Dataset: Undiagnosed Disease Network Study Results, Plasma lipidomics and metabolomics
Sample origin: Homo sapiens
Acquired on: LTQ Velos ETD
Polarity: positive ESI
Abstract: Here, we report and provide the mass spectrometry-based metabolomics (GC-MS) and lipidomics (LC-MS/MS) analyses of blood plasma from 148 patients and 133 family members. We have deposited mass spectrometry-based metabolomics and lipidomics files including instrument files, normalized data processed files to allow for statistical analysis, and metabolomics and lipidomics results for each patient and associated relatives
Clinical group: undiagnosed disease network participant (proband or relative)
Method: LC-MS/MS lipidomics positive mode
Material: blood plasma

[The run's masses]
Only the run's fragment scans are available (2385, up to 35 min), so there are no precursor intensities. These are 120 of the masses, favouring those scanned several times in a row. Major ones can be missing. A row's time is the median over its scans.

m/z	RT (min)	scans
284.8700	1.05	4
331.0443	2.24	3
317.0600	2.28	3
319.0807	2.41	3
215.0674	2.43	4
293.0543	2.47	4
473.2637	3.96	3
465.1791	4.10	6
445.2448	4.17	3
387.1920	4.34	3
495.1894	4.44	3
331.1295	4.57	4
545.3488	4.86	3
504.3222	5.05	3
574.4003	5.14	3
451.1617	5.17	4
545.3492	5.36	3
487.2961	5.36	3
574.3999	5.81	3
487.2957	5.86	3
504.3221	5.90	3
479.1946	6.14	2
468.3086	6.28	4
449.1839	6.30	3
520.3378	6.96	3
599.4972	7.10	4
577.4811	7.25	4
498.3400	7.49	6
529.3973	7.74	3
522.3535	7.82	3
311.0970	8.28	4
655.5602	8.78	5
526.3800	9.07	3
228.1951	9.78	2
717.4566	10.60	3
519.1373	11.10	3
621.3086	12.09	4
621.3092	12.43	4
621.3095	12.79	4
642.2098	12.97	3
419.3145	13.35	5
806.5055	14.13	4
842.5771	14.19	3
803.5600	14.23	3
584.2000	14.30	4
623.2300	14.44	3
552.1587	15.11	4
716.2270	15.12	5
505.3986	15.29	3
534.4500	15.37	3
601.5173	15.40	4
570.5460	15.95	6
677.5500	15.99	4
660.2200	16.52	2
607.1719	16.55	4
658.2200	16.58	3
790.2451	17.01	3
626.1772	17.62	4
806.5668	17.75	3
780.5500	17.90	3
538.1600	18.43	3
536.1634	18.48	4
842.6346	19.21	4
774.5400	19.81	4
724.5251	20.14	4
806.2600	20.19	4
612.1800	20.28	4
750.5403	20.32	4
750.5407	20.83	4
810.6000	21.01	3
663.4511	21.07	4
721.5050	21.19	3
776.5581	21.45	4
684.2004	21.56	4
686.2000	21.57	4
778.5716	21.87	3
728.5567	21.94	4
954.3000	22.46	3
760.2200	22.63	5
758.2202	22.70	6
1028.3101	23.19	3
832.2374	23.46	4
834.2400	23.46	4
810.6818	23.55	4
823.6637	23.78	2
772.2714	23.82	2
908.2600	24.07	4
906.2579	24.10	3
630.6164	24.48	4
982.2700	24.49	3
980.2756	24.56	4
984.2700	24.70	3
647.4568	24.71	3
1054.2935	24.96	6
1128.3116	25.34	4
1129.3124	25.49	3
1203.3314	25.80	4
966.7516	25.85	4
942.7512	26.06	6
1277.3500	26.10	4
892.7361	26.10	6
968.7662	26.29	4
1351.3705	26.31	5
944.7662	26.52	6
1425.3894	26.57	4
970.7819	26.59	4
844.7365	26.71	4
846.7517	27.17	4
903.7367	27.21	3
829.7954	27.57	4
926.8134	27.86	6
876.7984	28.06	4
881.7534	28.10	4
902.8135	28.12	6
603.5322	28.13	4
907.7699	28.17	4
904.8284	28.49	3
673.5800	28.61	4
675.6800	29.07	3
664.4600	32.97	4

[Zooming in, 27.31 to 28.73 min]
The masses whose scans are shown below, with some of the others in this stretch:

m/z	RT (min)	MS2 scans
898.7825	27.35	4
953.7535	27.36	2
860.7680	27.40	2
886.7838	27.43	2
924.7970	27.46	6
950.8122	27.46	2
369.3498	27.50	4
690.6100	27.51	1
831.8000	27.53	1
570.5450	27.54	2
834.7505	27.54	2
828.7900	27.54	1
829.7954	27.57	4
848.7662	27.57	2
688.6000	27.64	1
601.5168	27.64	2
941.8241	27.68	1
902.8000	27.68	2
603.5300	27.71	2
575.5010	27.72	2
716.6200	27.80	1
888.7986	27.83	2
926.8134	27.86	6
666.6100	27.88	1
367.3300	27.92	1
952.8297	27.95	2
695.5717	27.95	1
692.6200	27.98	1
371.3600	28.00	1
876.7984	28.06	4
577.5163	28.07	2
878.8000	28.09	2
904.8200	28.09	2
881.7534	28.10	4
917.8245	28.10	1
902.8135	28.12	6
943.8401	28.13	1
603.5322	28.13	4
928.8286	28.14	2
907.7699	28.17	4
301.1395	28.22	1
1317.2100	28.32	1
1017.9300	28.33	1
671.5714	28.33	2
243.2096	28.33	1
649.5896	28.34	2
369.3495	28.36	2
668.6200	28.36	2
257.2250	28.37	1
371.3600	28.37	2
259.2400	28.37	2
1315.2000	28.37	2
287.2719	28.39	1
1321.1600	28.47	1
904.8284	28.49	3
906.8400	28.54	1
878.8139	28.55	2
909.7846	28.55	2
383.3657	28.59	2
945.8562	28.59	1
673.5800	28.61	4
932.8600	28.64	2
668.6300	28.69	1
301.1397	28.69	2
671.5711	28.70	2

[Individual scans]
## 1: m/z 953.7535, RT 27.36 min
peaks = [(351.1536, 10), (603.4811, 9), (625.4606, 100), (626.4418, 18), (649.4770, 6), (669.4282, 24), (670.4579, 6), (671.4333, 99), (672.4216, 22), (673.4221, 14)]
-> Ion formula C61H102NaO6+; adduct and structure open. A better scan would help confirm this.

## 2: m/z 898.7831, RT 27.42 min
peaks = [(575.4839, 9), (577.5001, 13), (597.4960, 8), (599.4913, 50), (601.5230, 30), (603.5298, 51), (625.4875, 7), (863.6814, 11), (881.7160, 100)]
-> Ion formula C57H104NO6+; adduct and structure open.

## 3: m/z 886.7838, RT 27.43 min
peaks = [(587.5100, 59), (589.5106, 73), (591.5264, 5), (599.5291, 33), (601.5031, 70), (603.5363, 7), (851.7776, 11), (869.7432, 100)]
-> Ion formula C56H104NO6+; adduct and structure open.

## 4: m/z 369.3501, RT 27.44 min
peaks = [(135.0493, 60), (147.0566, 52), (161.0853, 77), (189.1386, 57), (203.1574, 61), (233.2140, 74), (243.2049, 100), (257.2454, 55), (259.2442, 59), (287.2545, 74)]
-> Ion formula C27H45+; adduct and structure open. A better scan would help confirm this. Much of the strong signal is not assigned to this ion.

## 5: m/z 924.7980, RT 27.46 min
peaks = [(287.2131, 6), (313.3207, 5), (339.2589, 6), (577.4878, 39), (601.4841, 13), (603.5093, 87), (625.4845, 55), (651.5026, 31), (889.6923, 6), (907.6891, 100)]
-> Ion formula C59H106NO6+; adduct and structure open. A better scan would help confirm this. Much of the strong signal is not assigned to this ion.

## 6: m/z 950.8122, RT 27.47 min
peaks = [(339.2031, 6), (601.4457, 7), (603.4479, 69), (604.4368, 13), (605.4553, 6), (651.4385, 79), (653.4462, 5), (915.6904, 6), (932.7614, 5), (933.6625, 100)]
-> Ion formula probably C61H108NO6+. A better scan would help confirm this. Much of the strong signal is not assigned to this ion.

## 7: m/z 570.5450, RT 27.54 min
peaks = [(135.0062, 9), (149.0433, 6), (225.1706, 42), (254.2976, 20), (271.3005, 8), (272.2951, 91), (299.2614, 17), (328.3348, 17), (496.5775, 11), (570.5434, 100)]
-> Ion formula probably C35H72NO4+.

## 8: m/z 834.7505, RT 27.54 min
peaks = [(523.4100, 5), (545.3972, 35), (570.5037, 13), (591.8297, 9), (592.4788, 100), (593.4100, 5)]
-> Ion formula probably C52H100NO6+. Much of the strong signal is not assigned to this ion.

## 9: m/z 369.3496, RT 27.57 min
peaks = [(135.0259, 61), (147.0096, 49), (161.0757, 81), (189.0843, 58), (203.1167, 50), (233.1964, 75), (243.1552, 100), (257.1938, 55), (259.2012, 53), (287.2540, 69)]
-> Ion formula C27H45+; adduct and structure open. A better scan would help confirm this. Much of the strong signal is not assigned to this ion.

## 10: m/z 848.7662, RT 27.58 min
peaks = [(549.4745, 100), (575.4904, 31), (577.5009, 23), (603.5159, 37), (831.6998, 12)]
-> Ion formula probably C53H102NO6+. A better scan would help confirm this. Confidence 0.78.
Annotated peaks:
549.4745 C34H63NO4+•
575.4904 C36H65NO4+•

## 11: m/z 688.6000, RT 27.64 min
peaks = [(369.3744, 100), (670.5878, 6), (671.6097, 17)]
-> Ion formula probably C47H78NO2+. A better scan would help confirm this.

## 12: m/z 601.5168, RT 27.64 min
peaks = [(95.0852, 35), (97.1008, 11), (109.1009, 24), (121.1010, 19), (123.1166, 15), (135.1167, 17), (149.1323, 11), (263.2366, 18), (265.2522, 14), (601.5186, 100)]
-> Ion formula probably C39H69O4+. Confidence 0.85.
Annotated peaks:
95.0852 C7H11+
97.1008 C7H13+
109.1009 C8H13+
121.1010 C9H13+
123.1166 C9H15+
135.1167 C10H15+
149.1323 C11H17+
263.2366 C18H31O+
265.2522 C18H33O+
601.5186 C39H69O4+ (precursor)

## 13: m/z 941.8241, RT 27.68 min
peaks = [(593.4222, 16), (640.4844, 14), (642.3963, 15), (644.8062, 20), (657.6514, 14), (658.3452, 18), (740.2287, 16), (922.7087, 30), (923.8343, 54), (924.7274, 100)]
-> Ion formula C59H109N2O6+; adduct and structure open. This ion alone may not settle the call.

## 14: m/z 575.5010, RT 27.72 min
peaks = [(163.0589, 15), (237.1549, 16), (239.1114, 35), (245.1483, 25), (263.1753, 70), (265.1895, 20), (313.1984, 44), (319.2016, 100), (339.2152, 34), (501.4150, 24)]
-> Ion formula C37H67O4+; adduct and structure open. A better scan would help confirm this. Much of the strong signal is not assigned to this ion.

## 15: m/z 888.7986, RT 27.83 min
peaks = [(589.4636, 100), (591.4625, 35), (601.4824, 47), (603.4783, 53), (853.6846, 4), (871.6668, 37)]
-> Ion formula probably C56H106NO6+. Much of the strong signal is not assigned to this ion.

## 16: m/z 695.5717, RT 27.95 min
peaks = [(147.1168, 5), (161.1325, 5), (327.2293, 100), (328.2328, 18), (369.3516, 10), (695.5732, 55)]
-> Probably CE 20:4, C47H76O2, as [M+Na]+. Confidence 0.80.
Annotated peaks:
147.1168 C11H15+
161.1325 C12H17+
327.2293 C20H32NaO2+
369.3516 C27H45+
695.5732 C47H76NaO2+ (precursor)

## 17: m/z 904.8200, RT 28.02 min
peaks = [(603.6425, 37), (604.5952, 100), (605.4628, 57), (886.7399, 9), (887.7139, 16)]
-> Ion formula C57H108NO6+; adduct and structure open. What was isolated is the M+2 isotope of that ion.

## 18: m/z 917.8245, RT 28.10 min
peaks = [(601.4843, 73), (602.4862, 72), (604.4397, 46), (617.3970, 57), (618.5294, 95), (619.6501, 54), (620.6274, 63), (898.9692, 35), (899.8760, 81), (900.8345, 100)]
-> Ion formula probably C57H109N2O6+. This ion alone may not settle the call.

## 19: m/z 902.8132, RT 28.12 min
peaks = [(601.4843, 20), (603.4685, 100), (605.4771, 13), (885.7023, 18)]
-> Ion formula C57H108NO6+; adduct and structure open. Much of the strong signal is not assigned to this ion.

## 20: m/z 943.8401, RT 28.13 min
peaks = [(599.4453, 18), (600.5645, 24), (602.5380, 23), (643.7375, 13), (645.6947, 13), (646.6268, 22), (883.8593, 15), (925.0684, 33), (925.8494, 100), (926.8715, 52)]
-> Ion formula probably C59H111N2O6+. This ion alone may not settle the call.

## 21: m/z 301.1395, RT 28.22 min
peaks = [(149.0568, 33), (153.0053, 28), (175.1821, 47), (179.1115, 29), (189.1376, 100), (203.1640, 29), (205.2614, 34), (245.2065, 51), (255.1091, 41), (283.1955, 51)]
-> Ion formula probably C16H22NaO4+. A better scan would help confirm this.

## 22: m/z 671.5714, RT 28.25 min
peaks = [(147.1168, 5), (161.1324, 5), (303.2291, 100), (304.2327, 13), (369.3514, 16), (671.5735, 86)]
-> A weak lead: CE 18:2, C45H76O2, [M+Na]+. Confidence 0.57.
Annotated peaks:
147.1168 C11H15+
161.1324 C12H17+
303.2291 C18H32NaO2+
369.3514 C27H45+
671.5735 C45H76NaO2+ (precursor)

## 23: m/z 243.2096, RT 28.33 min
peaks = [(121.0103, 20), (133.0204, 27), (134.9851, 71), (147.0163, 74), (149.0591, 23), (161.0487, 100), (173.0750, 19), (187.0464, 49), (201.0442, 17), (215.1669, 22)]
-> Ion formula C18H27+; adduct and structure open. A better scan would help confirm this. Much of the strong signal is not assigned to this ion.

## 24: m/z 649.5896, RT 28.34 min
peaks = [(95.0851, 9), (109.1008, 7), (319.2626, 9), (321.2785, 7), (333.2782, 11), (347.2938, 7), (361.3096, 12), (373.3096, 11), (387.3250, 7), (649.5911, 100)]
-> Comes out with scan 22, and the two masses fit one molecule, C45H76O2, as [M+Na]+ there and [M+H]+ here. That would make the ion C45H77O2+.
Annotated peaks:
95.0851 C7H11+
109.1008 C8H13+
319.2626 C21H35O2+
321.2785 C21H37O2+
333.2782 C22H37O2+
347.2938 C23H39O2+
361.3096 C24H41O2+
373.3096 C25H41O2+
387.3250 C26H43O2+
649.5911 C45H77O2+ (precursor)

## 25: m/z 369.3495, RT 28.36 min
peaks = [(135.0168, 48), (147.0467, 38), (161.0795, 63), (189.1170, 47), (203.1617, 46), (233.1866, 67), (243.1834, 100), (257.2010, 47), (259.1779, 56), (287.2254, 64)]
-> Ion formula probably C27H45+. A better scan would help confirm this. Much of the strong signal is not assigned to this ion.

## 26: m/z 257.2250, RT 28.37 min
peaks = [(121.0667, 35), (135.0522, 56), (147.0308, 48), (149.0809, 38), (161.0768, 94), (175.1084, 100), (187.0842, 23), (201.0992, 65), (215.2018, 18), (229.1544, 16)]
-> Ion formula C19H29+; adduct and structure open. A better scan would help confirm this. Much of the strong signal is not assigned to this ion.

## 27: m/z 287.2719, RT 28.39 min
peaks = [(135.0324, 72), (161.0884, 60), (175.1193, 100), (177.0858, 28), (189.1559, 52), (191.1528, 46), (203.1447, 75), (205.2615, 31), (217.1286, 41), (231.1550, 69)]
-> Ion formula C21H35+; adduct and structure open. A better scan would help confirm this. Much of the strong signal is not assigned to this ion.

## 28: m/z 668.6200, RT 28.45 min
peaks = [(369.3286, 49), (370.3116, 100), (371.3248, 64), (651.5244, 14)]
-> Ion formula probably C41H82NO5+. A better scan would help confirm this. Much of the strong signal is not assigned to this ion.

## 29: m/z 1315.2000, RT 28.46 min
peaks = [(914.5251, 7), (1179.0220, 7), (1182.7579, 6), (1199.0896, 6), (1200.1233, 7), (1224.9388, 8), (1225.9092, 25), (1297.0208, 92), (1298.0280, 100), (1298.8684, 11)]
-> Ion formula probably C90H156NO4+. This ion alone may not settle the call. Much of the strong signal is not assigned to this ion.

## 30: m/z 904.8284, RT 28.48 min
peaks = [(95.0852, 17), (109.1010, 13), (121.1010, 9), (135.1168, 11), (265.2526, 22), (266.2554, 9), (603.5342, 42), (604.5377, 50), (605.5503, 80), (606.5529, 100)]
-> triacylglycerol; TG 54:2; C57H106O6; [M+NH4]+. Sum composition; the individual chains are not resolved.
Annotated peaks:
95.0852 C7H11+
109.1010 C8H13+
121.1010 C9H13+
135.1168 C10H15+
265.2526 C18H33O+
603.5342 C39H71O4+
605.5503 C39H73O4+

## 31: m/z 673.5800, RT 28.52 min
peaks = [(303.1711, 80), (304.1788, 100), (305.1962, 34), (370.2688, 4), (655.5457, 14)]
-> A weak lead: CE 18:2, C45H76O2, [M+Na]+. What was isolated is the M+2 isotope of that ion. Confidence 0.50.

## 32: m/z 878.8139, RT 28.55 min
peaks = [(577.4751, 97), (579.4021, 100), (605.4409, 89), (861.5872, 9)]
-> Ion formula probably C55H108NO6+. Much of the strong signal is not assigned to this ion.

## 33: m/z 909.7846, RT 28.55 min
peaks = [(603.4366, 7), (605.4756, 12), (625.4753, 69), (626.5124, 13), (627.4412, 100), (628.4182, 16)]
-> Appears at about the same time as scan 30, and the two masses fit one molecule, C57H106O6, as [M+NH4]+ there and [M+Na]+ here. That would make the ion C57H106NaO6+.

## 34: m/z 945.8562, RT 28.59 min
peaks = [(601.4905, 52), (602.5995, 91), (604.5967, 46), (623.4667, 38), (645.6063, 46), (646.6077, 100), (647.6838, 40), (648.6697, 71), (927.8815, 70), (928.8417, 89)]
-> Ion formula probably C59H113N2O6+. This ion alone may not settle the call.

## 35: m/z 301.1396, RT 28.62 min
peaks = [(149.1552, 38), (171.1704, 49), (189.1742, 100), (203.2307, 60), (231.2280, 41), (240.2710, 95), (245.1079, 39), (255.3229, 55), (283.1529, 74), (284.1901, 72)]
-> Ion formula probably C16H22NaO4+. A better scan would help confirm this.

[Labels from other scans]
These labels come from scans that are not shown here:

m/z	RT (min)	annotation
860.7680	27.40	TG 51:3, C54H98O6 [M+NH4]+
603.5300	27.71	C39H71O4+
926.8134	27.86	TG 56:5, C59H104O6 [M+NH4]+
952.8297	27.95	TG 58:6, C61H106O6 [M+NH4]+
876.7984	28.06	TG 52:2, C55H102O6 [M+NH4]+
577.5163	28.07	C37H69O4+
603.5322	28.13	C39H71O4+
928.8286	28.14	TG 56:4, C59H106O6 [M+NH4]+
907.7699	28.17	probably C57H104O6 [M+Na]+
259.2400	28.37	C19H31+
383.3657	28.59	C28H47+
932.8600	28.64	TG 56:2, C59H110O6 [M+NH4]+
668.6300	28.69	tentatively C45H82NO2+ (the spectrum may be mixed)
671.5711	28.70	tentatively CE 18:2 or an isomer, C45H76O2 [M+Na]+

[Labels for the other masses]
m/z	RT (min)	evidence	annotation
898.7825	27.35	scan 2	probably C57H104NO6+
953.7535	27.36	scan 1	probably C61H102NaO6+
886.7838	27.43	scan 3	probably C56H104NO6+
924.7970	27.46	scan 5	probably C59H106NO6+ (the spectrum may be mixed)
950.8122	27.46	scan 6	tentatively C61H108NO6+ (the spectrum may be mixed)
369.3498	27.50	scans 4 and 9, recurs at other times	probably C27H45+ (the spectrum may be mixed) (perhaps background, or a peak's tail)
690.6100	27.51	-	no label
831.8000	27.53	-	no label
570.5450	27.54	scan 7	tentatively C35H72NO4+
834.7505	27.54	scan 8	tentatively C52H100NO6+ (the spectrum may be mixed)
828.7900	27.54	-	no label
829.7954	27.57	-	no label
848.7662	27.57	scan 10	tentatively C53H102NO6+
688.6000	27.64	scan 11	tentatively C47H78NO2+
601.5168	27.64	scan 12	tentatively C39H69O4+
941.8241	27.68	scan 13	probably C59H109N2O6+
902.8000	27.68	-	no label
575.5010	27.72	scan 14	probably C37H67O4+ (the spectrum may be mixed)
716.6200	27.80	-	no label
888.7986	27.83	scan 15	tentatively C56H106NO6+ (the spectrum may be mixed)
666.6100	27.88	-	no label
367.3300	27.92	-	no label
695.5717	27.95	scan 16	likely CE 20:4, C47H76O2 [M+Na]+
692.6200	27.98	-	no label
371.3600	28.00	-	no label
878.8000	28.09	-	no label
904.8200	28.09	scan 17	perhaps an isotope peak of C57H108NO6+
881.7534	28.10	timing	probably [M+Na]+ of the molecule that gives 876.7984 (TG 52:2)
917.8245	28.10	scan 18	tentatively C57H109N2O6+
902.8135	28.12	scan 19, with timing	probably [M+NH4]+ of the molecule that gives 907.7699 (C57H104O6)
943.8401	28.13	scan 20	tentatively C59H111N2O6+
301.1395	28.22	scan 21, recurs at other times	tentatively C16H22NaO4+ (perhaps background, or a peak's tail)
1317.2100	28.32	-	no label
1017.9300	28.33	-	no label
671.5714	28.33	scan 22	tentatively CE 18:2, C45H76O2 [M+Na]+
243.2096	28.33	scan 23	probably C18H27+ (the spectrum may be mixed)
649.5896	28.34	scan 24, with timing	probably [M+H]+ of the molecule that gives 671.5714 (tentatively CE 18:2)
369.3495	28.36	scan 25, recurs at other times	tentatively C27H45+ (the spectrum may be mixed) (perhaps background, or a peak's tail)
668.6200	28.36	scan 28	tentatively C41H82NO5+ (the spectrum may be mixed)
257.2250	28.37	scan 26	probably C19H29+ (the spectrum may be mixed)
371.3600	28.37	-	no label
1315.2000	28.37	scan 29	tentatively C90H156NO4+ (the spectrum may be mixed)
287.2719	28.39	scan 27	probably C21H35+ (the spectrum may be mixed)
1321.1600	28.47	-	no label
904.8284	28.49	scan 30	TG 54:2, C57H106O6 [M+NH4]+
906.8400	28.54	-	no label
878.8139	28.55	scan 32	tentatively C55H108NO6+ (the spectrum may be mixed)
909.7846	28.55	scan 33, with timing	probably [M+Na]+ of the molecule that gives 904.8284 (TG 54:2)
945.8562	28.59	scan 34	tentatively C59H113N2O6+
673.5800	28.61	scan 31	perhaps an isotope peak of C45H76NaO2+
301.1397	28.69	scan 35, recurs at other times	tentatively C16H22NaO4+ (perhaps background, or a peak's tail)

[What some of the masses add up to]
- At 28.06 min, 2 masses probably come from one molecule, TG 52:2 (C55H102O6): 876.7984 [M+NH4]+ and 881.7534 [M+Na]+.
- At 28.17 min, 2 masses probably come from one molecule, C57H104O6: 907.7699 [M+Na]+ and 902.8135 [M+NH4]+.
- At 28.33 min, 2 masses probably come from one molecule, tentatively CE 18:2 (C45H76O2): 671.5714 [M+Na]+ and 649.5896 [M+H]+.
- At 28.49 min, 2 masses probably come from one molecule, TG 54:2 (C57H106O6): 904.8284 [M+NH4]+ and 909.7846 [M+Na]+.